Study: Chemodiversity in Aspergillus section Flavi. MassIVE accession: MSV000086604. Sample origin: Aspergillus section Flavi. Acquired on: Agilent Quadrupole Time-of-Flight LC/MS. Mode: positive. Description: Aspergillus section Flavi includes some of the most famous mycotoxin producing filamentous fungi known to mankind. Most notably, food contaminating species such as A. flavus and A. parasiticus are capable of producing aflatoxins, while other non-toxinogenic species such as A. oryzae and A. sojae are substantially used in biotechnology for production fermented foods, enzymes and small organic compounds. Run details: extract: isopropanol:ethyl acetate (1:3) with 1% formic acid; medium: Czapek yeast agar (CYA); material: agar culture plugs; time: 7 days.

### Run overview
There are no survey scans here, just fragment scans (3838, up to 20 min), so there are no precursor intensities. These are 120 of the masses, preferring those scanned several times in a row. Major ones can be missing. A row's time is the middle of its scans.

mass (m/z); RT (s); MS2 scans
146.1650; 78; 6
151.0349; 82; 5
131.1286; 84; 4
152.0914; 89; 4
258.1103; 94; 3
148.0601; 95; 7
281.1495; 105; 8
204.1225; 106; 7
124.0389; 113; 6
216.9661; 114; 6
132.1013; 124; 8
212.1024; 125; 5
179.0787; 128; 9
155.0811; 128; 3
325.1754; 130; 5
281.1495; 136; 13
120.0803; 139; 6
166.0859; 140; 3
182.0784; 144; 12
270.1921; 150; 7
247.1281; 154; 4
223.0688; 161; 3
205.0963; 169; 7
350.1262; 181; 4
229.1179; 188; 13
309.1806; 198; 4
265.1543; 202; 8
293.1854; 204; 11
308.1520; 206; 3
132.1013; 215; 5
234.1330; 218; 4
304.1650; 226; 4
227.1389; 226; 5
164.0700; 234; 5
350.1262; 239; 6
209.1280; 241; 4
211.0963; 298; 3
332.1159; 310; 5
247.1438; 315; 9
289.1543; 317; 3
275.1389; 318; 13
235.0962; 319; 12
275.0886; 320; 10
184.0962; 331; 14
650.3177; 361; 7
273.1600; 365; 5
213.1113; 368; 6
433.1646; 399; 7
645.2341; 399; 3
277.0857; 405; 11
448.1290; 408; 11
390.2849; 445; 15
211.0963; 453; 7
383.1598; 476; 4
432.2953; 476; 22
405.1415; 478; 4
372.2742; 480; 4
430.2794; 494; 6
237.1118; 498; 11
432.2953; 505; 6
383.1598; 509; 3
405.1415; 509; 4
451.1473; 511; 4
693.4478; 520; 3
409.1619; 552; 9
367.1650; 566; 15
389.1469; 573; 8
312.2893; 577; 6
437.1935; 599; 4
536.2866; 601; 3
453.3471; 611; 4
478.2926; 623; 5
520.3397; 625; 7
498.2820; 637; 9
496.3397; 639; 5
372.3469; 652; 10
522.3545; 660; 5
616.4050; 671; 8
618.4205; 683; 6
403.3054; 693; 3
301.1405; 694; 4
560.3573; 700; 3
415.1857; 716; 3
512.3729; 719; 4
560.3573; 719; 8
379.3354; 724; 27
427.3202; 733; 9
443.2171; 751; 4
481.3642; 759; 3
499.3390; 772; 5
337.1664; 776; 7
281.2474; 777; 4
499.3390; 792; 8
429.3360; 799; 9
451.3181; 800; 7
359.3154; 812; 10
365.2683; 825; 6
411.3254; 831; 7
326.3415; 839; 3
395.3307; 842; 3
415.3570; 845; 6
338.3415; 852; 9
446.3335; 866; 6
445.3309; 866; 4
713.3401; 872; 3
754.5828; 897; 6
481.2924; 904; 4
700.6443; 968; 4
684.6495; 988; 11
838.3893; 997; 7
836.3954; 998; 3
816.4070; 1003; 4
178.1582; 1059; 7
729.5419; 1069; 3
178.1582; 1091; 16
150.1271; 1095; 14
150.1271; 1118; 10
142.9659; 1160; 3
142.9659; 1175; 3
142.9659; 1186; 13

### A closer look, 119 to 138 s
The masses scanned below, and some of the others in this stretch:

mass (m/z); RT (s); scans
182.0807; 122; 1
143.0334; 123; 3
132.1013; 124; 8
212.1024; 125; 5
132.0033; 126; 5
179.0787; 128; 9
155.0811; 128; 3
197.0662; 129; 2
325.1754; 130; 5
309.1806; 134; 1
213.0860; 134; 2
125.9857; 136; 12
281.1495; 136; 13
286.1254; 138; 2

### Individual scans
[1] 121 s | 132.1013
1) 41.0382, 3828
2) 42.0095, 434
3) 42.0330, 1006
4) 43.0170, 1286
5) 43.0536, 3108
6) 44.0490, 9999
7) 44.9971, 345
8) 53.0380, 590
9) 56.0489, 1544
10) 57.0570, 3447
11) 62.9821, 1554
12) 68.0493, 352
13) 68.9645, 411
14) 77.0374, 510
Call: Tentatively Leucine, CC(C)CC(N)C(=O)O or a related isomer (C6H13NO2, [M+H]+). Estimated probability 0.62. Class: Carboxylic acids and derivatives.
Peaks:
- m/z 41.0382 C3H5+ loss of C3H9NO2
- m/z 42.0330 C2H4N+ loss of C4H10O2
- m/z 43.0170 C2H3O+ loss of C4H11NO
- m/z 43.0536 C3H7+ loss of C3H7NO2
- m/z 44.0490 C2H6N+ loss of C4H8O2
- m/z 53.0380 C4H5+
- m/z 56.0489 C3H6N+ loss of C3H8O2

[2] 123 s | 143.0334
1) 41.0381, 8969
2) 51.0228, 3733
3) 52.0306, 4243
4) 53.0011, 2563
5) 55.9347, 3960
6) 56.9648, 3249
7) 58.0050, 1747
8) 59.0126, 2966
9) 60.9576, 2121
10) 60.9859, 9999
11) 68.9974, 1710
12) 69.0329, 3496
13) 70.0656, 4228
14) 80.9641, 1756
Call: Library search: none. No formula scored well. Losses from the precursor: C2H2O3 to 69.0329. By mass alone: 59.0126 C2H3O2+, 51.0228 C4H3+, 41.0381 C3H5+.

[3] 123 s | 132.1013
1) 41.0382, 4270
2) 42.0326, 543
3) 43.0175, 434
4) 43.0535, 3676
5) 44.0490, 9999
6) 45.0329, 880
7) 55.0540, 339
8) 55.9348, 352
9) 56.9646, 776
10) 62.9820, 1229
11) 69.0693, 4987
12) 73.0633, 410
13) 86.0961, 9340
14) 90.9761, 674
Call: C6H13NO2, [M+H]+: Leucine or an isomer (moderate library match). CC(C)CC(N)C(=O)O The isomer Isoleucine (CCC(C)C(N)C(=O)O) fits about as well. Compound class: Carboxylic acids and derivatives.
Peaks:
- m/z 41.0382 C3H5+ loss of C3H9NO2
- m/z 43.0535 C3H7+ loss of C3H7NO2
- m/z 44.0490 C2H6N+ loss of C4H8O2
- m/z 69.0693 C5H9+ loss of CH5NO2
- m/z 86.0961 C5H12N+ loss of CH2O2

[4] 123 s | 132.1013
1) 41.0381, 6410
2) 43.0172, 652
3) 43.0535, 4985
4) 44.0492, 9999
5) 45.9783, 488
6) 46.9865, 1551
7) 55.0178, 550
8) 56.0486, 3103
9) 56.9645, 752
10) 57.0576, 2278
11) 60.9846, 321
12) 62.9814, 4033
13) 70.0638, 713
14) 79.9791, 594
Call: Ion C6H14NO2+, likely [M+H]+ of C6H13NO2; structure open. Estimated probability 0.98. Class: Carboxylic acids and derivatives.
Chance of each structure for C6H13NO2 [M+H]+:
- 0.48 Leucine, CC(C)CC(N)C(=O)O
- 0.52 other
Peaks:
- m/z 41.0381 C3H5+ loss of C3H9NO2
- m/z 43.0172 C2H3O+ loss of C4H11NO
- m/z 43.0535 C3H7+ loss of C3H7NO2
- m/z 44.0492 C2H6N+ loss of C4H8O2
- m/z 55.0178 C3H3O+
- m/z 56.0486 C3H6N+ loss of C3H8O2

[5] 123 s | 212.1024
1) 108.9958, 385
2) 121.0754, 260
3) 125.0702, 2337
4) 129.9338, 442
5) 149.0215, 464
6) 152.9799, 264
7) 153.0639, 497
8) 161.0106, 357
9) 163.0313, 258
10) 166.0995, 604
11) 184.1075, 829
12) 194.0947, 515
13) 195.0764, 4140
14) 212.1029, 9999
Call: The ion is C9H14N3O3+. This scan alone may not settle the call. Estimated probability 0.94.
Peaks:
- m/z 121.0754 C7H9N2+ loss of C2H5NO3
- m/z 125.0702 C6H9N2O+ loss of C3H5NO2
- m/z 184.1075 C8H14N3O2+ loss of CO
- m/z 195.0764 C9H11N2O3+ loss of NH3
- m/z 212.1029 C9H14N3O3+ (precursor)

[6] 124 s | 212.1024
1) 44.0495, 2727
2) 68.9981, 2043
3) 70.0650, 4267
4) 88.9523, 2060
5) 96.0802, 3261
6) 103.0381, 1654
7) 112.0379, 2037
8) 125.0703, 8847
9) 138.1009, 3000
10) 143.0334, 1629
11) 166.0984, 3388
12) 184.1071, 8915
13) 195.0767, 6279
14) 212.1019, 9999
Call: The ion is C9H14N3O3+. Estimated probability 0.96.
Peaks:
- m/z 44.0495 C2H6N+ loss of C7H8N2O3
- m/z 70.0650 C4H8N+ loss of C5H6N2O3
- m/z 96.0802 C6H10N+ loss of C3H4N2O3
- m/z 103.0381 C4H7O3+ loss of C5H7N3
- m/z 125.0703 C6H9N2O+ loss of C3H5NO2
- m/z 184.1071 C8H14N3O2+ loss of CO
- m/z 195.0767 C9H11N2O3+ loss of NH3
- m/z 212.1019 C9H14N3O3+ (precursor)

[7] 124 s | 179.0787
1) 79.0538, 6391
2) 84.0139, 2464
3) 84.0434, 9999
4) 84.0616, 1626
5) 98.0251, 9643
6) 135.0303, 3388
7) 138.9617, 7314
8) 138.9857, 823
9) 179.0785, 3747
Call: The ion is C7H12N2NaO2+. This ion alone may not settle the call.

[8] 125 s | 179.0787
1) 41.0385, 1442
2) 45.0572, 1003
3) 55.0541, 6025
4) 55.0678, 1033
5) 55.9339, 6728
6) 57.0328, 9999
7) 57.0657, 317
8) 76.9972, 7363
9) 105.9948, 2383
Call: Ion C7H12N2NaO2+, likely [M+Na]+ of C7H12N2O2; structure open. This ion alone may not settle the call. Estimated probability 0.77.
Peaks:
- m/z 41.0385 C3H5+ loss of C4H7N2NaO2
- m/z 55.0541 C4H7+ loss of C3H5N2NaO2
- m/z 57.0328 C3H5O+ loss of C4H7N2NaO

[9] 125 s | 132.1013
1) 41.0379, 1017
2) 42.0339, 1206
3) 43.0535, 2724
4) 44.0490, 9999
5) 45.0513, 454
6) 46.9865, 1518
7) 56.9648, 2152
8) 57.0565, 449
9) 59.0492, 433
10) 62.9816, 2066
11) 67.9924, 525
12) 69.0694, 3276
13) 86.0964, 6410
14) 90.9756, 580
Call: Tentatively Leucine, CC(C)CC(N)C(=O)O or a related isomer (C6H13NO2, [M+H]+). Estimated probability 0.54. Class: Carboxylic acids and derivatives.
Peaks:
- m/z 41.0379 C3H5+ loss of C3H9NO2
- m/z 42.0339 C2H4N+ loss of C4H10O2
- m/z 43.0535 C3H7+ loss of C3H7NO2
- m/z 44.0490 C2H6N+ loss of C4H8O2
- m/z 59.0492 C3H7O+ loss of C3H7NO
- m/z 69.0694 C5H9+ loss of CH5NO2
- m/z 86.0964 C5H12N+ loss of CH2O2

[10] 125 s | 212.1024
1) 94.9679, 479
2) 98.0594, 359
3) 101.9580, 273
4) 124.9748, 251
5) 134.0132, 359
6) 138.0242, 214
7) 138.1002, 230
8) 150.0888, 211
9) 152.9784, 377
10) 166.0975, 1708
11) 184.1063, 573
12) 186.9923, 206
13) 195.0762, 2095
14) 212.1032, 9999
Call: Ion C9H14N3O3+, likely [M+H]+ of C9H13N3O3; structure open. Estimated probability 0.80.
Chance of each structure for C9H13N3O3 [M+H]+:
- 0.15 2-amino-2-(2-pyrrolidin-1-yl-1,3-oxazol-5-yl)acetic acid, NC(C(=O)O)c1cnc(N2CCCC2)o1
- 0.85 other
Peaks:
- m/z 98.0594 C5H8NO+ loss of C4H6N2O2
- m/z 166.0975 C8H12N3O+ loss of CH2O2
- m/z 195.0762 C9H11N2O3+ loss of NH3
- m/z 212.1032 C9H14N3O3+ (precursor)

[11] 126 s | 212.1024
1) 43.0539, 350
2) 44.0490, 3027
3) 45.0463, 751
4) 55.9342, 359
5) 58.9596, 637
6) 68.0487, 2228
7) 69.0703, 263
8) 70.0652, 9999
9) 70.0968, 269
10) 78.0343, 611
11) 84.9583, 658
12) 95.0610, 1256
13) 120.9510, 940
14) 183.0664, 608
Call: Ion C9H14N3O3+, likely [M+H]+ of C9H13N3O3; structure open. Estimated probability 0.93. Class: Carboxylic acids and derivatives.
Peaks:
- m/z 44.0490 C2H6N+ loss of C7H8N2O3
- m/z 68.0487 C4H6N+ loss of C5H8N2O3
- m/z 70.0652 C4H8N+ loss of C5H6N2O3
- m/z 78.0343 C5H4N+ loss of C4H10N2O3
- m/z 95.0610 C5H7N2+ loss of C4H7NO3

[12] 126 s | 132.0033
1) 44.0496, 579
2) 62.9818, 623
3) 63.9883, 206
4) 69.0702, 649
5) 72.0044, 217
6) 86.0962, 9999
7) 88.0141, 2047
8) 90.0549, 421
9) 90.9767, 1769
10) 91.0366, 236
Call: Likely salt cluster ion: C3H4NO2Na2+. This scan alone may not settle the call. Estimated probability 0.95.

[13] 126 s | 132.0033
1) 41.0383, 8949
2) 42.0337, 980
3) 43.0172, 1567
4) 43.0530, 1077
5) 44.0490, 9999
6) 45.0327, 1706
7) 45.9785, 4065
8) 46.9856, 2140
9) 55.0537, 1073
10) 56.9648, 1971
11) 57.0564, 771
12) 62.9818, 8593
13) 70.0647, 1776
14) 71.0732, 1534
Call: Likely salt cluster ion: C3H4NO2Na2+. This scan alone may not settle the call. Estimated probability 0.95.

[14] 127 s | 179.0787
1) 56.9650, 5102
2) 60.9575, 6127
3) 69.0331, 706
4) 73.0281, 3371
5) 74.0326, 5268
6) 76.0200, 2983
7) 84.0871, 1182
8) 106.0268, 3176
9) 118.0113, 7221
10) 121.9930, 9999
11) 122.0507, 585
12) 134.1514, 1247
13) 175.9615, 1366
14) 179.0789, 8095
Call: The ion is C7H12N2NaO2+. This ion alone may not settle the call. Some main peaks are unassigned, so the spectrum may be mixed.

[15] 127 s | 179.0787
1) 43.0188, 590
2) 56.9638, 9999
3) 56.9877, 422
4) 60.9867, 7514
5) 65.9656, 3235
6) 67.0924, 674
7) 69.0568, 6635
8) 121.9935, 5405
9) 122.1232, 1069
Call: The ion is C7H12N2NaO2+. This ion alone may not settle the call. Some main peaks are unassigned, so the spectrum may be mixed.

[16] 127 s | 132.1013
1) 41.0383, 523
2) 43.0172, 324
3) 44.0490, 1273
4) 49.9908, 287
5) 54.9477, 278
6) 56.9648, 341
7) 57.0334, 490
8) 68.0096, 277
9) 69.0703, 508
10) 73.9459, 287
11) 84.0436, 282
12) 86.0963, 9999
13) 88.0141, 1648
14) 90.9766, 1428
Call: Ion C6H14NO2+, likely [M+H]+ of C6H13NO2; structure open. Estimated probability 0.97. Class: Carboxylic acids and derivatives.
Chance of each structure for C6H13NO2 [M+H]+:
- 0.43 Leucine, CC(C)CC(N)C(=O)O
- 0.04 Isoleucine, CCC(C)C(N)C(=O)O
- 0.53 other
Peaks:
- m/z 41.0383 C3H5+ loss of C3H9NO2
- m/z 44.0490 C2H6N+ loss of C4H8O2
- m/z 57.0334 C3H5O+ loss of C3H9NO
- m/z 69.0703 C5H9+ loss of CH5NO2
- m/z 86.0963 C5H12N+ loss of CH2O2

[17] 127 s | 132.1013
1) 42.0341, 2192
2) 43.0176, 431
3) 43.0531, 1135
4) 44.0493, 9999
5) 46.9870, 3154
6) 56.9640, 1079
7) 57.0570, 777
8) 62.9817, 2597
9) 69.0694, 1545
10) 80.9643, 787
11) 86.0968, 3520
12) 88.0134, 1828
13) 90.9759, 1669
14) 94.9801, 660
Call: Tentatively Leucine, CC(C)CC(N)C(=O)O or a related isomer (C6H13NO2, [M+H]+). Estimated probability 0.53. Class: Carboxylic acids and derivatives.
Peaks:
- m/z 42.0341 C2H4N+ loss of C4H10O2
- m/z 43.0176 C2H3O+ loss of C4H11NO
- m/z 43.0531 C3H7+ loss of C3H7NO2
- m/z 44.0493 C2H6N+ loss of C4H8O2
- m/z 69.0694 C5H9+ loss of CH5NO2
- m/z 86.0968 C5H12N+ loss of CH2O2

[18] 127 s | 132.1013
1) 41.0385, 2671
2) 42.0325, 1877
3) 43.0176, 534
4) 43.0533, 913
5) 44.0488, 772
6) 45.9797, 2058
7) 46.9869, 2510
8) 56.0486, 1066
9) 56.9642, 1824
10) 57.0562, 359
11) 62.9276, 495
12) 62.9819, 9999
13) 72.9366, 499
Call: Ion C6H14NO2+, likely [M+H]+ of C6H13NO2; structure open. Some main peaks are unassigned, so the spectrum may be mixed.

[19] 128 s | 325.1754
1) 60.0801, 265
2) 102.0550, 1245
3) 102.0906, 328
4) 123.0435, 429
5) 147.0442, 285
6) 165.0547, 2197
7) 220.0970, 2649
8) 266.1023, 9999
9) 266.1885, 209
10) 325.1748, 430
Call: Ion C16H25N2O5+, likely [M]+ of C16H25N2O5; structure open. Estimated probability 0.97. Class: Carboxylic acids and derivatives.
Chance of each structure for C16H25N2O5 [M]+:
- 0.22 C[N+](C)(C)CC(O)CC(=O)NC(Cc1ccc(O)cc1)C(=O)O (in silico)
- 0.78 other
Peaks:
- m/z 102.0550 C4H8NO2+
- m/z 123.0435 C7H7O2+
- m/z 165.0547 C9H9O3+ loss of C7H16N2O2
- m/z 220.0970 C12H14NO3+ loss of C4H11NO2
- m/z 266.1023 C13H16NO5+ loss of C3H9N
- m/z 325.1748 C16H25N2O5+ (precursor)

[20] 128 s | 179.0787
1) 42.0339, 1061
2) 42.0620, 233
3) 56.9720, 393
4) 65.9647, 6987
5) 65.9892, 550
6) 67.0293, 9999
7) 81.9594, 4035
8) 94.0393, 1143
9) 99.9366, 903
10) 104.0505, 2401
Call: The ion is C7H12N2NaO2+. This ion alone may not settle the call.

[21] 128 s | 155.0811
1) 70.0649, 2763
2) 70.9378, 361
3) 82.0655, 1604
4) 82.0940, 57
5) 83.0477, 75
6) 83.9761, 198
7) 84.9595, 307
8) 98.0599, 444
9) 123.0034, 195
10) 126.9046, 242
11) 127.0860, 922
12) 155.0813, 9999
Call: Likely Cyclo-prolylglycine, O=C1NCC(=O)N2CCCC12 or a close isomer (C7H10N2O2, [M+H]+). Estimated probability 0.85. Class: Carboxylic acids and derivatives.
Peaks:
- m/z 70.0649 C4H8N+ loss of C3H3NO2
- m/z 82.0655 C5H8N+ loss of C2H3NO2
- m/z 98.0599 C5H8NO+ loss of C2H3NO
- m/z 127.0860 C6H11N2O+ loss of CO
- m/z 155.0813 C7H11N2O2+ (precursor)

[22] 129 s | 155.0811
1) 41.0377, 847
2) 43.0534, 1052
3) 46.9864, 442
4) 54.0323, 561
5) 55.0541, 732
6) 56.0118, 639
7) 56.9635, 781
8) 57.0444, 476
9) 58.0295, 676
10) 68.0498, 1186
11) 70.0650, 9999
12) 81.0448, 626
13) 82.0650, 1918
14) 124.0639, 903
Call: Ion C7H11N2O2+, likely [M+H]+ of C7H10N2O2; structure open. Estimated probability 0.95. Class: Carboxylic acids and derivatives.
Chance of each structure for C7H10N2O2 [M+H]+:
- 0.36 Cyclo-prolylglycine, O=C1NCC(=O)N2CCCC12
- 0.15 3-prop-2-enylpiperazine-2,5-dione, C=CCC1NC(=O)CNC1=O
- 0.06 3-propan-2-ylidenepiperazine-2,5-dione, CC(C)=C1NC(=O)CNC1=O
- 0.03 6,7,8,8a-tetrahydro-4H-pyrrolo[1,2-a]pyrazine-1,3-dione, O=C1CN2CCCC2C(=O)N1
- 0.40 other
Peaks:
- m/z 41.0377 C3H5+ loss of C4H6N2O2
- m/z 43.0534 C3H7+ loss of C4H4N2O2
- m/z 55.0541 C4H7+ loss of C3H4N2O2
- m/z 57.0444 C2H5N2+ loss of C5H6O2
- m/z 58.0295 C2H4NO+ loss of C5H7NO
- m/z 68.0498 C4H6N+ loss of C3H5NO2
- m/z 70.0650 C4H8N+ loss of C3H3NO2
- m/z 81.0448 C4H5N2+ loss of C3H6O2
- m/z 82.0650 C5H8N+ loss of C2H3NO2

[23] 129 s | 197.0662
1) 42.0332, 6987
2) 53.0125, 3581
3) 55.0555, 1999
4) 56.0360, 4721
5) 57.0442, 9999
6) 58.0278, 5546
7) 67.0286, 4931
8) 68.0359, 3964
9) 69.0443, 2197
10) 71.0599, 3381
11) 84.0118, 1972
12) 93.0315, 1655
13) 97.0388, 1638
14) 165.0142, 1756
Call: Ion C7H9N4O3+, likely [M+H]+ of C7H8N4O3; structure open. Estimated probability 1.00.
Chance of each structure for C7H8N4O3 [M+H]+:
- 0.48 1,3-dimethyluric acid, Cn1c(=O)c2[nH]c(=O)[nH]c2n(C)c1=O
- 0.09 Cn1c(=O)[nH]c(=O)c2[nH]c(=O)n(C)c21
- 0.06 8-methoxy-3-methyl-7H-purine-2,6-dione, COc1nc2c([nH]1)c(=O)[nH]c(=O)n2C
- 0.05 6,8-dihydroxy-3,7-dimethylpurin-2-one, Cn1c(=O)[nH]c(=O)c2c1[nH]c(=O)n2C
- 0.04 Cn1c(=O)n(C)c2c(=O)[nH]c(=O)[nH]c21
- 0.28 other
Peaks:
- m/z 42.0332 C2H4N+ loss of C5H5N3O3
- m/z 53.0125 C2HN2+ loss of C5H8N2O3
- m/z 57.0442 C2H5N2+ loss of C5H4N2O3
- m/z 58.0278 C2H4NO+ loss of C5H5N3O2
- m/z 67.0286 C3H3N2+ loss of C4H6N2O3
- m/z 69.0443 C3H5N2+ loss of C4H4N2O3
- m/z 71.0599 C3H7N2+ loss of C4H2N2O3
- m/z 93.0315 C4H3N3+•
- m/z 97.0388 C4H5N2O+ loss of C3H4N2O2

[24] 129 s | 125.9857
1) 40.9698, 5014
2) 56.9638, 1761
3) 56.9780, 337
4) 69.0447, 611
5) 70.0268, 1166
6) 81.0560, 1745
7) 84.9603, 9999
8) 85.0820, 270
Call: Reads as inorganic or metal-containing ion. Estimated probability 0.80.

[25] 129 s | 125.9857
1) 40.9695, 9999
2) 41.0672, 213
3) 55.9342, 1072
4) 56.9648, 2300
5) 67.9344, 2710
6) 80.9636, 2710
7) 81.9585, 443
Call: Reads as inorganic or metal-containing ion. Estimated probability 0.80.

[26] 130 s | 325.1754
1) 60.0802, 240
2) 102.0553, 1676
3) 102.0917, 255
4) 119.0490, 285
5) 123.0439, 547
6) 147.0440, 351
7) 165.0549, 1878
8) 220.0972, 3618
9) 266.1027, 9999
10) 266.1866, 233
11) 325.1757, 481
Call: Ion C16H25N2O5+, likely [M]+ of C16H25N2O5; structure open. Estimated probability 0.97. Class: Carboxylic acids and derivatives.
Chance of each structure for C16H25N2O5 [M]+:
- 0.22 C[N+](C)(C)CC(O)CC(=O)NC(Cc1ccc(O)cc1)C(=O)O (in silico)
- 0.78 other
Peaks:
- m/z 102.0553 C4H8NO2+
- m/z 123.0439 C7H7O2+
- m/z 165.0549 C9H9O3+ loss of C7H16N2O2
- m/z 220.0972 C12H14NO3+ loss of C4H11NO2
- m/z 266.1027 C13H16NO5+ loss of C3H9N
- m/z 325.1757 C16H25N2O5+ (precursor)

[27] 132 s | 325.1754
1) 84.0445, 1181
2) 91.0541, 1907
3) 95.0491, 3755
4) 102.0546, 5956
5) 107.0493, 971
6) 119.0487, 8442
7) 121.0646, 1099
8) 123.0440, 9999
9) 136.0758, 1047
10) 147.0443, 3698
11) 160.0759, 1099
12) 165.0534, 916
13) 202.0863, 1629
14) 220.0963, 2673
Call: The ion is C16H25N2O5+. Estimated probability 0.91.
Chance of each structure for C16H25N2O5 [M]+:
- 0.22 C[N+](C)(C)CC(O)CC(=O)NC(Cc1ccc(O)cc1)C(=O)O (in silico)
- 0.78 other
Peaks:
- m/z 84.0445 C4H6NO+
- m/z 91.0541 C7H7+
- m/z 95.0491 C6H7O+
- m/z 102.0546 C4H8NO2+
- m/z 107.0493 C7H7O+
- m/z 119.0487 C8H7O+
- m/z 121.0646 C8H9O+
- m/z 123.0440 C7H7O2+
- m/z 136.0758 C8H10NO+ loss of C8H15NO4
- m/z 147.0443 C9H7O2+ loss of C7H18N2O3
- m/z 160.0759 C10H10NO+ loss of C6H15NO4
- m/z 165.0534 C9H9O3+ loss of C7H16N2O2
- m/z 220.0963 C12H14NO3+ loss of C4H11NO2

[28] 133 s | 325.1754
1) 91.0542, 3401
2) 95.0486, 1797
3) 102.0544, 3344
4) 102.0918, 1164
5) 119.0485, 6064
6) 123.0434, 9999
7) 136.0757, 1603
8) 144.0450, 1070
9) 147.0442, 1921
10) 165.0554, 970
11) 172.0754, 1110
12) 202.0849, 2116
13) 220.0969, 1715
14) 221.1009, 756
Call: The ion is C16H25N2O5+. Estimated probability 0.91.
Chance of each structure for C16H25N2O5 [M]+:
- 0.22 C[N+](C)(C)CC(O)CC(=O)NC(Cc1ccc(O)cc1)C(=O)O (in silico)
- 0.78 other
Peaks:
- m/z 91.0542 C7H7+
- m/z 95.0486 C6H7O+
- m/z 102.0544 C4H8NO2+
- m/z 102.0918 C5H12NO+
- m/z 119.0485 C8H7O+
- m/z 123.0434 C7H7O2+
- m/z 136.0757 C8H10NO+ loss of C8H15NO4
- m/z 144.0450 C9H6NO+
- m/z 147.0442 C9H7O2+ loss of C7H18N2O3
- m/z 172.0754 C11H10NO+
- m/z 220.0969 C12H14NO3+ loss of C4H11NO2

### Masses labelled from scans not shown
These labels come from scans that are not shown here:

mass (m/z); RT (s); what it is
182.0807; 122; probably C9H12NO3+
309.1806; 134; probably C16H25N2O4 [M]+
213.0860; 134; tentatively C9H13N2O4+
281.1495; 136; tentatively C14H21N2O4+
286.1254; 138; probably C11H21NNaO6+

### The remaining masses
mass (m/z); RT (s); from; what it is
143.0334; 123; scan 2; unlabelled
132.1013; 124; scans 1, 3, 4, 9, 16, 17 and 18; tentatively Leucine or an isomer, C6H13NO2 [M+H]+
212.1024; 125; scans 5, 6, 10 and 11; probably C9H13N3O3 [M+H]+
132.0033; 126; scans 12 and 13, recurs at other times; probably a salt cluster ion (perhaps background, or a peak's tail)
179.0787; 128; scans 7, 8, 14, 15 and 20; probably C7H12N2O2 [M+Na]+
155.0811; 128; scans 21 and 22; likely Cyclo-prolylglycine or an isomer, C7H10N2O2 [M+H]+
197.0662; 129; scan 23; probably C7H8N4O3 [M+H]+
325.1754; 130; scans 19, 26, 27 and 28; probably C16H25N2O5 [M]+
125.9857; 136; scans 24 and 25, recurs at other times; probably an inorganic or metal-containing ion (perhaps background, or a peak's tail)